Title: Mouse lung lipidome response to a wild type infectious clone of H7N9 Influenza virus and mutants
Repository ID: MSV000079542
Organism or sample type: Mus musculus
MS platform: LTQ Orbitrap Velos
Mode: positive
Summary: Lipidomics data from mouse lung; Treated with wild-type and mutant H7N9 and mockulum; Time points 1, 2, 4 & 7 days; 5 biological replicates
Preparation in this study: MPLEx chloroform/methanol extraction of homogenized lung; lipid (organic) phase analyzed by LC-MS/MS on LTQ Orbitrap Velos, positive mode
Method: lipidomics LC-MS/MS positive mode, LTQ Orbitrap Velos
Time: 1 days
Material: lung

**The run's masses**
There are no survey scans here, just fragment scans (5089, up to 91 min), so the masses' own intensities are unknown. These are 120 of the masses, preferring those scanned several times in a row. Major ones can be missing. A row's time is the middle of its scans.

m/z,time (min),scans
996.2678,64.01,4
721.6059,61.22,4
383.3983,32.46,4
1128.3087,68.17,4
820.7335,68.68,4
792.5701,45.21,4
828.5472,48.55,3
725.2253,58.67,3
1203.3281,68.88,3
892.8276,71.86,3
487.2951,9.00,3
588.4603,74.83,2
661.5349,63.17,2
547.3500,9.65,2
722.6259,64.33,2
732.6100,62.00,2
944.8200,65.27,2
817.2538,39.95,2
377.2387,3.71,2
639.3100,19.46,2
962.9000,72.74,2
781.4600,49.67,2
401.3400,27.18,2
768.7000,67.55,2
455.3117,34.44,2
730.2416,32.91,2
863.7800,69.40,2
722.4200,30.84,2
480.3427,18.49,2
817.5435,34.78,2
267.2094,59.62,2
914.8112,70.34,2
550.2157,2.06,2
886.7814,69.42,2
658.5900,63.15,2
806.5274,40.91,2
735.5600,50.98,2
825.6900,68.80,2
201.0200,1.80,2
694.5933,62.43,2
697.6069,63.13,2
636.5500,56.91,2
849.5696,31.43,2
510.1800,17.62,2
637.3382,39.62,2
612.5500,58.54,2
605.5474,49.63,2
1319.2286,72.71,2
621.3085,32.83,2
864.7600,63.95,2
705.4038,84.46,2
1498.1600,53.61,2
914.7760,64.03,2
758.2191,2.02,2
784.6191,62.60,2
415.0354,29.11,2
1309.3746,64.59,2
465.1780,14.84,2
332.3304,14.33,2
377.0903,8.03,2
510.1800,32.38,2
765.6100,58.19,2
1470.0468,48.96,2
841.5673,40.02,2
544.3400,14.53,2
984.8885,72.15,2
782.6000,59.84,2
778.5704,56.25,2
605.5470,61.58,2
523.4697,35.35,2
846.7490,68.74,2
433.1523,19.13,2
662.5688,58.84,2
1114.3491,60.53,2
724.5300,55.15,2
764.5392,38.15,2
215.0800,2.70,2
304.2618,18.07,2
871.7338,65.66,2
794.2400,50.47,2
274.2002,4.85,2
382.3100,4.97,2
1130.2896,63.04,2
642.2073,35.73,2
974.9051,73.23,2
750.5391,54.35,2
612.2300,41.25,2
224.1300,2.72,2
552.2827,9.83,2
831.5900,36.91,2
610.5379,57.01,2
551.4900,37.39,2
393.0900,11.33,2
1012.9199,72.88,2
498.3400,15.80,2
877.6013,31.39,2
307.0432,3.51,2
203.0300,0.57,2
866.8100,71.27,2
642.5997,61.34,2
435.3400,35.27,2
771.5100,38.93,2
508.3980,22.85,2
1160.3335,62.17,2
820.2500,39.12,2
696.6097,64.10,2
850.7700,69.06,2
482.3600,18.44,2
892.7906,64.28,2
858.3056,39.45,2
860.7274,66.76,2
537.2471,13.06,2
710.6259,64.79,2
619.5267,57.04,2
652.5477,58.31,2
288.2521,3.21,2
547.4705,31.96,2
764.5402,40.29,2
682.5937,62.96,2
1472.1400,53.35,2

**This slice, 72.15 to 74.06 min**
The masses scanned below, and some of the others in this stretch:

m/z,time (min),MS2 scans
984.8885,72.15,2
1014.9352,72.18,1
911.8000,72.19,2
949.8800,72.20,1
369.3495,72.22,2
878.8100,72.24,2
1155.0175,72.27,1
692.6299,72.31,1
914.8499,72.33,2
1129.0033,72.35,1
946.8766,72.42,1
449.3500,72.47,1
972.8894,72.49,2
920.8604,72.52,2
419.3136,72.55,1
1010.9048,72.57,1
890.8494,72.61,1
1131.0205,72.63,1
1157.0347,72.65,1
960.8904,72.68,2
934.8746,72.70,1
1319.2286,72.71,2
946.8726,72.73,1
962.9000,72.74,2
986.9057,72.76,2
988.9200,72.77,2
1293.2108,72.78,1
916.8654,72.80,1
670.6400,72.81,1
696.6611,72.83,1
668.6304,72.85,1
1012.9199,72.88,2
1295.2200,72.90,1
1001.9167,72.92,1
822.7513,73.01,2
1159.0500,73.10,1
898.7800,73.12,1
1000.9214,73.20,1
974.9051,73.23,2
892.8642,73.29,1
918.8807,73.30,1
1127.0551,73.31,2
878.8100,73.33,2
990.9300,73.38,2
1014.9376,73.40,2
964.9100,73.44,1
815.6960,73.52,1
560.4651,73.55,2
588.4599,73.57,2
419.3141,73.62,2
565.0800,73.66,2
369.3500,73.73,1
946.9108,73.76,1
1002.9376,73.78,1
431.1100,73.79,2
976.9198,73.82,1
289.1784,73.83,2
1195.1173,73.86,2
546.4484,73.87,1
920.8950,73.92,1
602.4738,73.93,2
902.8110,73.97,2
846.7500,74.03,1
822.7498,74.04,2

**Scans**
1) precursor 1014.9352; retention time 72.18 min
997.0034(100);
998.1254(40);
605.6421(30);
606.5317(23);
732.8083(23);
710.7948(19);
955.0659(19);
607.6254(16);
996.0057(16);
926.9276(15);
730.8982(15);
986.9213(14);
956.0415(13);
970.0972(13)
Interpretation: Tentative composition C65H124NO6+.

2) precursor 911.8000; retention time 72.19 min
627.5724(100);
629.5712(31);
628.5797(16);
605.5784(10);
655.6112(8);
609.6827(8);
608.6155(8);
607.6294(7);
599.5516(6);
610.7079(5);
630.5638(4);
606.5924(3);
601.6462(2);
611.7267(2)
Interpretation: Likely formula C57H108O6 ([M+Na]+, ion C57H108NaO6+). (p = 0.76). Likely class: Glycerolipids. A better scan would help confirm this.
Assigned peaks:
629.5712 C38H77O6+
628.5797 C42H76O3+•
627.5724 C42H75O3+

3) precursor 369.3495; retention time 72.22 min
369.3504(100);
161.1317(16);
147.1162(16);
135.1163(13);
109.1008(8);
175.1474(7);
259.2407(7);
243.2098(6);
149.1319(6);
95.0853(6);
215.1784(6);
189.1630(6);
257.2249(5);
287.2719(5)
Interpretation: Composition C27H45+; not identified further. (p = 1.00). Likely class: Steroids and steroid derivatives.
Assigned peaks:
369.3504 C27H45+ precursor
287.2719 C21H35+ (loss of C6H10)
259.2407 C19H31+ (loss of C8H14)
257.2249 C19H29+ (loss of C8H16)
243.2098 C18H27+ (loss of C9H18)
215.1784 C16H23+ (loss of C11H22)
189.1630 C14H21+ (loss of C13H24)
175.1474 C13H19+ (loss of C14H26)
161.1317 C12H17+
149.1319 C11H17+
147.1162 C11H15+
135.1163 C10H15+
109.1008 C8H13+
95.0853 C7H11+

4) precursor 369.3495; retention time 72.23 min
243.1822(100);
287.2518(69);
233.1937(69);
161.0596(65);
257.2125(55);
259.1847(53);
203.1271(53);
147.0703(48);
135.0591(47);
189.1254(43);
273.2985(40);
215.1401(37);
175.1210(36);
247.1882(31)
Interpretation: Composition C27H45+; not identified further. A better scan would help confirm this. Some main peaks are unassigned, so the spectrum may be mixed.

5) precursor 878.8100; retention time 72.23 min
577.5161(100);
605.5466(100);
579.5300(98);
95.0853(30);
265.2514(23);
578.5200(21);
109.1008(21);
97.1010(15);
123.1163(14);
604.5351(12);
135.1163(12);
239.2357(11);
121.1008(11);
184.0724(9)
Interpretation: triacylglycerol; TG 52:1; C55H104O6; [M+NH4]+.
Assigned peaks:
605.5466 C39H73O4+
579.5300 C37H71O4+
577.5161 C37H69O4+
265.2514 C18H33O+
239.2357 C16H31O+
135.1163 C10H15+
123.1163 C9H15+
121.1008 C9H13+
109.1008 C8H13+
97.1010 C7H13+
95.0853 C7H11+

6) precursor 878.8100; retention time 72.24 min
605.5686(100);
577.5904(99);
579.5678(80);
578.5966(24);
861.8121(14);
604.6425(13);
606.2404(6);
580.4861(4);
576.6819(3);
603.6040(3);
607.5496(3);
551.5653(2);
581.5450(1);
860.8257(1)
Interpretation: Composition C55H108NO6+; not identified further. (p = 0.98). Likely class: Glycerolipids. A better scan would help confirm this.
Assigned peaks:
579.5678 C38H75O3+
577.5904 C39H77O2+

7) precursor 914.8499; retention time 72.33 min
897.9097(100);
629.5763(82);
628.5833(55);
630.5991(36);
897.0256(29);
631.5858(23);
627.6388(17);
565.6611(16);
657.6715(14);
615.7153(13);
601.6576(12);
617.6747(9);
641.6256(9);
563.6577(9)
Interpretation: Tentative composition C59H112NO5+. A better scan would help confirm this.

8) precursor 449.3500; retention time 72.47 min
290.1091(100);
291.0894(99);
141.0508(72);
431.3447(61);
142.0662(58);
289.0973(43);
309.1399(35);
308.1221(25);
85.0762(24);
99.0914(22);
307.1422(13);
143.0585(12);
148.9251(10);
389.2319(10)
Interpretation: Small ions: 99.0914 C5H11N2+, 85.0762 C4H9N2+.

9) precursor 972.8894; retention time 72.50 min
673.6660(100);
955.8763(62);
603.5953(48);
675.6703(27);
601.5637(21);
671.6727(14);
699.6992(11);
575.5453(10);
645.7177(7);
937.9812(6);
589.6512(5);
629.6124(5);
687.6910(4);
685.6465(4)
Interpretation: Tentative composition C62H118NO6+.

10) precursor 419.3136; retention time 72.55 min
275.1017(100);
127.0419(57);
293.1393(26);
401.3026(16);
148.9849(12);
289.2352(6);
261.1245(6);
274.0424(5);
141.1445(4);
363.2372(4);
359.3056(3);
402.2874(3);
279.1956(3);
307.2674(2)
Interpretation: Tentative composition C26H43O4+. Some main peaks are unassigned, so the spectrum may be mixed.

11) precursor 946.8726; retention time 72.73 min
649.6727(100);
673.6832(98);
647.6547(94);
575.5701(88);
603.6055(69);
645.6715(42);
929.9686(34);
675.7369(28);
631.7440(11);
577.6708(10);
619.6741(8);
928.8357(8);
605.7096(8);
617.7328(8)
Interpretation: Tentative composition C60H116NO6+. (p = 0.66). Likely class: Glycerolipids.
Assigned peaks:
675.7369 C47H95O+
673.6832 C46H89O2+
619.6741 C43H87O+
603.6055 C41H79O2+

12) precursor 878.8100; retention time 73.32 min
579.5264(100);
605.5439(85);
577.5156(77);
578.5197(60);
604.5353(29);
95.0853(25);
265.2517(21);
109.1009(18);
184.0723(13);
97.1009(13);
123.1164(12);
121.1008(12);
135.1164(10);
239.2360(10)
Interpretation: Composition C55H108NO6+; not identified further.

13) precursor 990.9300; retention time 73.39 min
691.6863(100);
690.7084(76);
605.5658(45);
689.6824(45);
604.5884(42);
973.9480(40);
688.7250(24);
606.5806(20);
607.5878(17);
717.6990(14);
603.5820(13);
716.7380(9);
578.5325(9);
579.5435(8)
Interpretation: Composition C63H122NO6+; not identified further. What was isolated is the M+2 isotope of that ion.

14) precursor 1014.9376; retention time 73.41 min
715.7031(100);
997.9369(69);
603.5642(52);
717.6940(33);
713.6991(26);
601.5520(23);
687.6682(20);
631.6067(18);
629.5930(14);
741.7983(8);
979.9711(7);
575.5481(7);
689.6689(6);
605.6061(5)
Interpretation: Tentative composition C65H124NO6+. A better scan would help confirm this.

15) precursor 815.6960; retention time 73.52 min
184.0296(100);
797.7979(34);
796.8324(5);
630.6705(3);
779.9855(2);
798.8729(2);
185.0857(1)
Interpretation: Probably SM 42:1;O2, C47H95N2O6P, as [M+H]+. (p = 0.72)

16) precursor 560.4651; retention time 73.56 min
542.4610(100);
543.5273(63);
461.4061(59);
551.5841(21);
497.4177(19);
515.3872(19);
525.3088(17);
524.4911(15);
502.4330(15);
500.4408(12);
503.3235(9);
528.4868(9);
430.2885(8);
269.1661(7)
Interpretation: Composition C35H62NO4+; not identified further. A better scan would help confirm this.

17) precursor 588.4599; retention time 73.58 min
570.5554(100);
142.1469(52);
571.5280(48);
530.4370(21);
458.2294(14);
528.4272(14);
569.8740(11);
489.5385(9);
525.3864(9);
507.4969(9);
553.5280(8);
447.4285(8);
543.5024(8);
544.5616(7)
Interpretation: Tentative composition C36H62NO5+. A better scan would help confirm this. Some main peaks are unassigned, so the spectrum may be mixed.

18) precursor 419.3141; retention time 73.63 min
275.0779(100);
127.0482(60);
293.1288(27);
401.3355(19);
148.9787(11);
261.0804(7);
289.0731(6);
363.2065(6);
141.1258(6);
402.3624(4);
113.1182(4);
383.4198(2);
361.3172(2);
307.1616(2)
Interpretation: Composition C26H43O4+; not identified further. A better scan would help confirm this. Some main peaks are unassigned, so the spectrum may be mixed.

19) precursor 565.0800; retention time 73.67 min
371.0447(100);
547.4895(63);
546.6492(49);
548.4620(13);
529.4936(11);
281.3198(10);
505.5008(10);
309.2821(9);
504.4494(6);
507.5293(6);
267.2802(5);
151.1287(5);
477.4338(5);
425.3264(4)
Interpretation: Tentative composition C16H27N2O16P2+. A better scan would help confirm this.

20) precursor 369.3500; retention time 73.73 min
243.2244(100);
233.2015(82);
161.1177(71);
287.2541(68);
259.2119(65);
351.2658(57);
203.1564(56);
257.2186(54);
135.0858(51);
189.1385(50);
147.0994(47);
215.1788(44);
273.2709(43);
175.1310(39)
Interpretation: Composition C27H45+; not identified further. A better scan would help confirm this. Some main peaks are unassigned, so the spectrum may be mixed.

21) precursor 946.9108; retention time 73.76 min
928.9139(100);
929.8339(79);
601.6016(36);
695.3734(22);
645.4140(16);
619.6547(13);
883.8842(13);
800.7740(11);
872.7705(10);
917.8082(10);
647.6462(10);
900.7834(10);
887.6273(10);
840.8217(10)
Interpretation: Tentative composition C61H120NO5+.

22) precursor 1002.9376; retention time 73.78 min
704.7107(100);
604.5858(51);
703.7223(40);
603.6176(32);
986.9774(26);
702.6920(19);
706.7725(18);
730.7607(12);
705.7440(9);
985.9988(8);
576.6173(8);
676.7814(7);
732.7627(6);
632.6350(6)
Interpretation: Tentative composition C64H124NO6+.

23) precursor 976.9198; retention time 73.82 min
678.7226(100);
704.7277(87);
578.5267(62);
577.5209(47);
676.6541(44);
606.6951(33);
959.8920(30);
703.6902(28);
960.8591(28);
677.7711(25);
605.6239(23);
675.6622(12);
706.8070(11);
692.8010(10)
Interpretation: Tentative composition C62H122NO6+. (p = 0.80). Likely class: Glycerolipids.
Assigned peaks:
704.7277 C47H94NO2+
675.6622 C45H87O3+
605.6239 C41H81O2+

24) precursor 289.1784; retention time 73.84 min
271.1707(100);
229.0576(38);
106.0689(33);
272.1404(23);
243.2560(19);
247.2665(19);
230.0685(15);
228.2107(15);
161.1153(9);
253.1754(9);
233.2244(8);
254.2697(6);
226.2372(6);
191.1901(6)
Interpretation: Tentative composition C18H25O3+. Some main peaks are unassigned, so the spectrum may be mixed.

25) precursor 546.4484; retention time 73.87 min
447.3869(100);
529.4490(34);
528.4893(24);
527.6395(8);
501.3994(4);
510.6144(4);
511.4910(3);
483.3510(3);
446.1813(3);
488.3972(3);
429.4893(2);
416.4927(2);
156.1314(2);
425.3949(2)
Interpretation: Tentative formulas, best first: C34H60NO4+ 0.32.

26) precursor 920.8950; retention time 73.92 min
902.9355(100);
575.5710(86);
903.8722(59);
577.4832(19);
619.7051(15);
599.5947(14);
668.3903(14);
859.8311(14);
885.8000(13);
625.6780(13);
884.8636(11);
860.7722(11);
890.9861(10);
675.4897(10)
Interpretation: Tentative composition C59H118NO5+. A better scan would help confirm this.

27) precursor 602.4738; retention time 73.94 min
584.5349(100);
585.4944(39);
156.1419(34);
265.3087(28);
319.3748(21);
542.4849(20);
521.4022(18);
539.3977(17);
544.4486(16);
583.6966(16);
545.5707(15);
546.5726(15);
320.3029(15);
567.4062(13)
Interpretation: Tentative composition C37H64NO5+. A better scan would help confirm this.

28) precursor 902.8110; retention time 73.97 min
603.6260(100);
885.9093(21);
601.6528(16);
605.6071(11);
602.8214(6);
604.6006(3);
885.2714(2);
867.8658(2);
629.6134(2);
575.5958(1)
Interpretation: Composition C57H108NO6+; not identified further. A better scan would help confirm this.

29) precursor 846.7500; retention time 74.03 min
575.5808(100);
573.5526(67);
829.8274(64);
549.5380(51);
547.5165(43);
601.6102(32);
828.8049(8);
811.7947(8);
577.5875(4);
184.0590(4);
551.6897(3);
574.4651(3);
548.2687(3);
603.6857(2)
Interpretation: Tentative composition C53H100NO6+.

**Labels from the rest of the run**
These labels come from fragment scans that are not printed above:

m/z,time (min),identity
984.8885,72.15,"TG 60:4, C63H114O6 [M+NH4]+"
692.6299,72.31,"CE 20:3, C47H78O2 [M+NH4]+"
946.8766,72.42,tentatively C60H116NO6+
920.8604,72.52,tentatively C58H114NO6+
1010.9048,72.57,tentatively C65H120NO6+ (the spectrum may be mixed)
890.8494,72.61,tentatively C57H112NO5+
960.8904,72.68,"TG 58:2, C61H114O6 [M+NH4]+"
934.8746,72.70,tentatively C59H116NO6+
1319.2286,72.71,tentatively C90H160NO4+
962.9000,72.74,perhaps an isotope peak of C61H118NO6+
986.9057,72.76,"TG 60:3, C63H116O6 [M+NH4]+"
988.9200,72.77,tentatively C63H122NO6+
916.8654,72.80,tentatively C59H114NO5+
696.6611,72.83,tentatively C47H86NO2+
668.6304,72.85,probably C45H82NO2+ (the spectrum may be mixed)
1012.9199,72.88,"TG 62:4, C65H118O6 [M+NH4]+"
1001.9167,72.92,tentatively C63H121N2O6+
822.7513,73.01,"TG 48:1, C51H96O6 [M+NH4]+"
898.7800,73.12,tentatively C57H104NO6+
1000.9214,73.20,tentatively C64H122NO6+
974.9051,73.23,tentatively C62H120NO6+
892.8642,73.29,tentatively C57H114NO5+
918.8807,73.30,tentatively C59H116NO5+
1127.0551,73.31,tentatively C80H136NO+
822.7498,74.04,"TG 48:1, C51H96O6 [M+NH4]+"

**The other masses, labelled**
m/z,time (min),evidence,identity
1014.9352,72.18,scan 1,tentatively C65H124NO6+
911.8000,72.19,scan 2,probably C57H108O6 [M+Na]+
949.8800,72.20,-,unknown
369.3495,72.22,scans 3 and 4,C27H45+
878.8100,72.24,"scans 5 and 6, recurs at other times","TG 52:1, C55H104O6 [M+NH4]+ (perhaps background, or a peak's tail)"
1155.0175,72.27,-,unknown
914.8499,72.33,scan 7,tentatively C59H112NO5+
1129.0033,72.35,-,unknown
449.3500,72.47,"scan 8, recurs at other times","unknown (perhaps background, or a peak's tail)"
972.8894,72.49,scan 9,tentatively C62H118NO6+
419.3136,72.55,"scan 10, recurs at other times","tentatively C26H43O4+ (the spectrum may be mixed) (perhaps background, or a peak's tail)"
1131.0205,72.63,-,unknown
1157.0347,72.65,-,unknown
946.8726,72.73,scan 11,tentatively C60H116NO6+
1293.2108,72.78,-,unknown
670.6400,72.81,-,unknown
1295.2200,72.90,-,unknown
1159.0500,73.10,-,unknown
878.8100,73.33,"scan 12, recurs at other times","probably C55H108NO6+ (perhaps background, or a peak's tail)"
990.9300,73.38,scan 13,perhaps an isotope peak of C63H122NO6+
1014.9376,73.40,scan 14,tentatively C65H124NO6+
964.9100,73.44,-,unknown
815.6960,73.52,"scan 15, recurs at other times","likely SM 42:1;O2, C47H95N2O6P [M+H]+ (perhaps background, or a peak's tail)"
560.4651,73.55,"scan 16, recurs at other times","probably C35H62NO4+ (perhaps background, or a peak's tail)"
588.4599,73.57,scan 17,tentatively C36H62NO5+ (the spectrum may be mixed)
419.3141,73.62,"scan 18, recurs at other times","probably C26H43O4+ (the spectrum may be mixed) (perhaps background, or a peak's tail)"
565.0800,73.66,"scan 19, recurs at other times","tentatively C16H27N2O16P2+ (perhaps background, or a peak's tail)"
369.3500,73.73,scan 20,probably C27H45+ (the spectrum may be mixed)
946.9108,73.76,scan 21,tentatively C61H120NO5+
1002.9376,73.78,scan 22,tentatively C64H124NO6+
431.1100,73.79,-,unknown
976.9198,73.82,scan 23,tentatively C62H122NO6+
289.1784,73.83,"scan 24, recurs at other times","tentatively C18H25O3+ (the spectrum may be mixed) (perhaps background, or a peak's tail)"
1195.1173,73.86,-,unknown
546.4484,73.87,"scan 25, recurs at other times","unknown (perhaps background, or a peak's tail)"
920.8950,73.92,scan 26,tentatively C59H118NO5+
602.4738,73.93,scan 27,tentatively C37H64NO5+
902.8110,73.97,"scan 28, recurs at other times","probably C57H108NO6+ (perhaps background, or a peak's tail)"
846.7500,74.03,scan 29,tentatively C53H100NO6+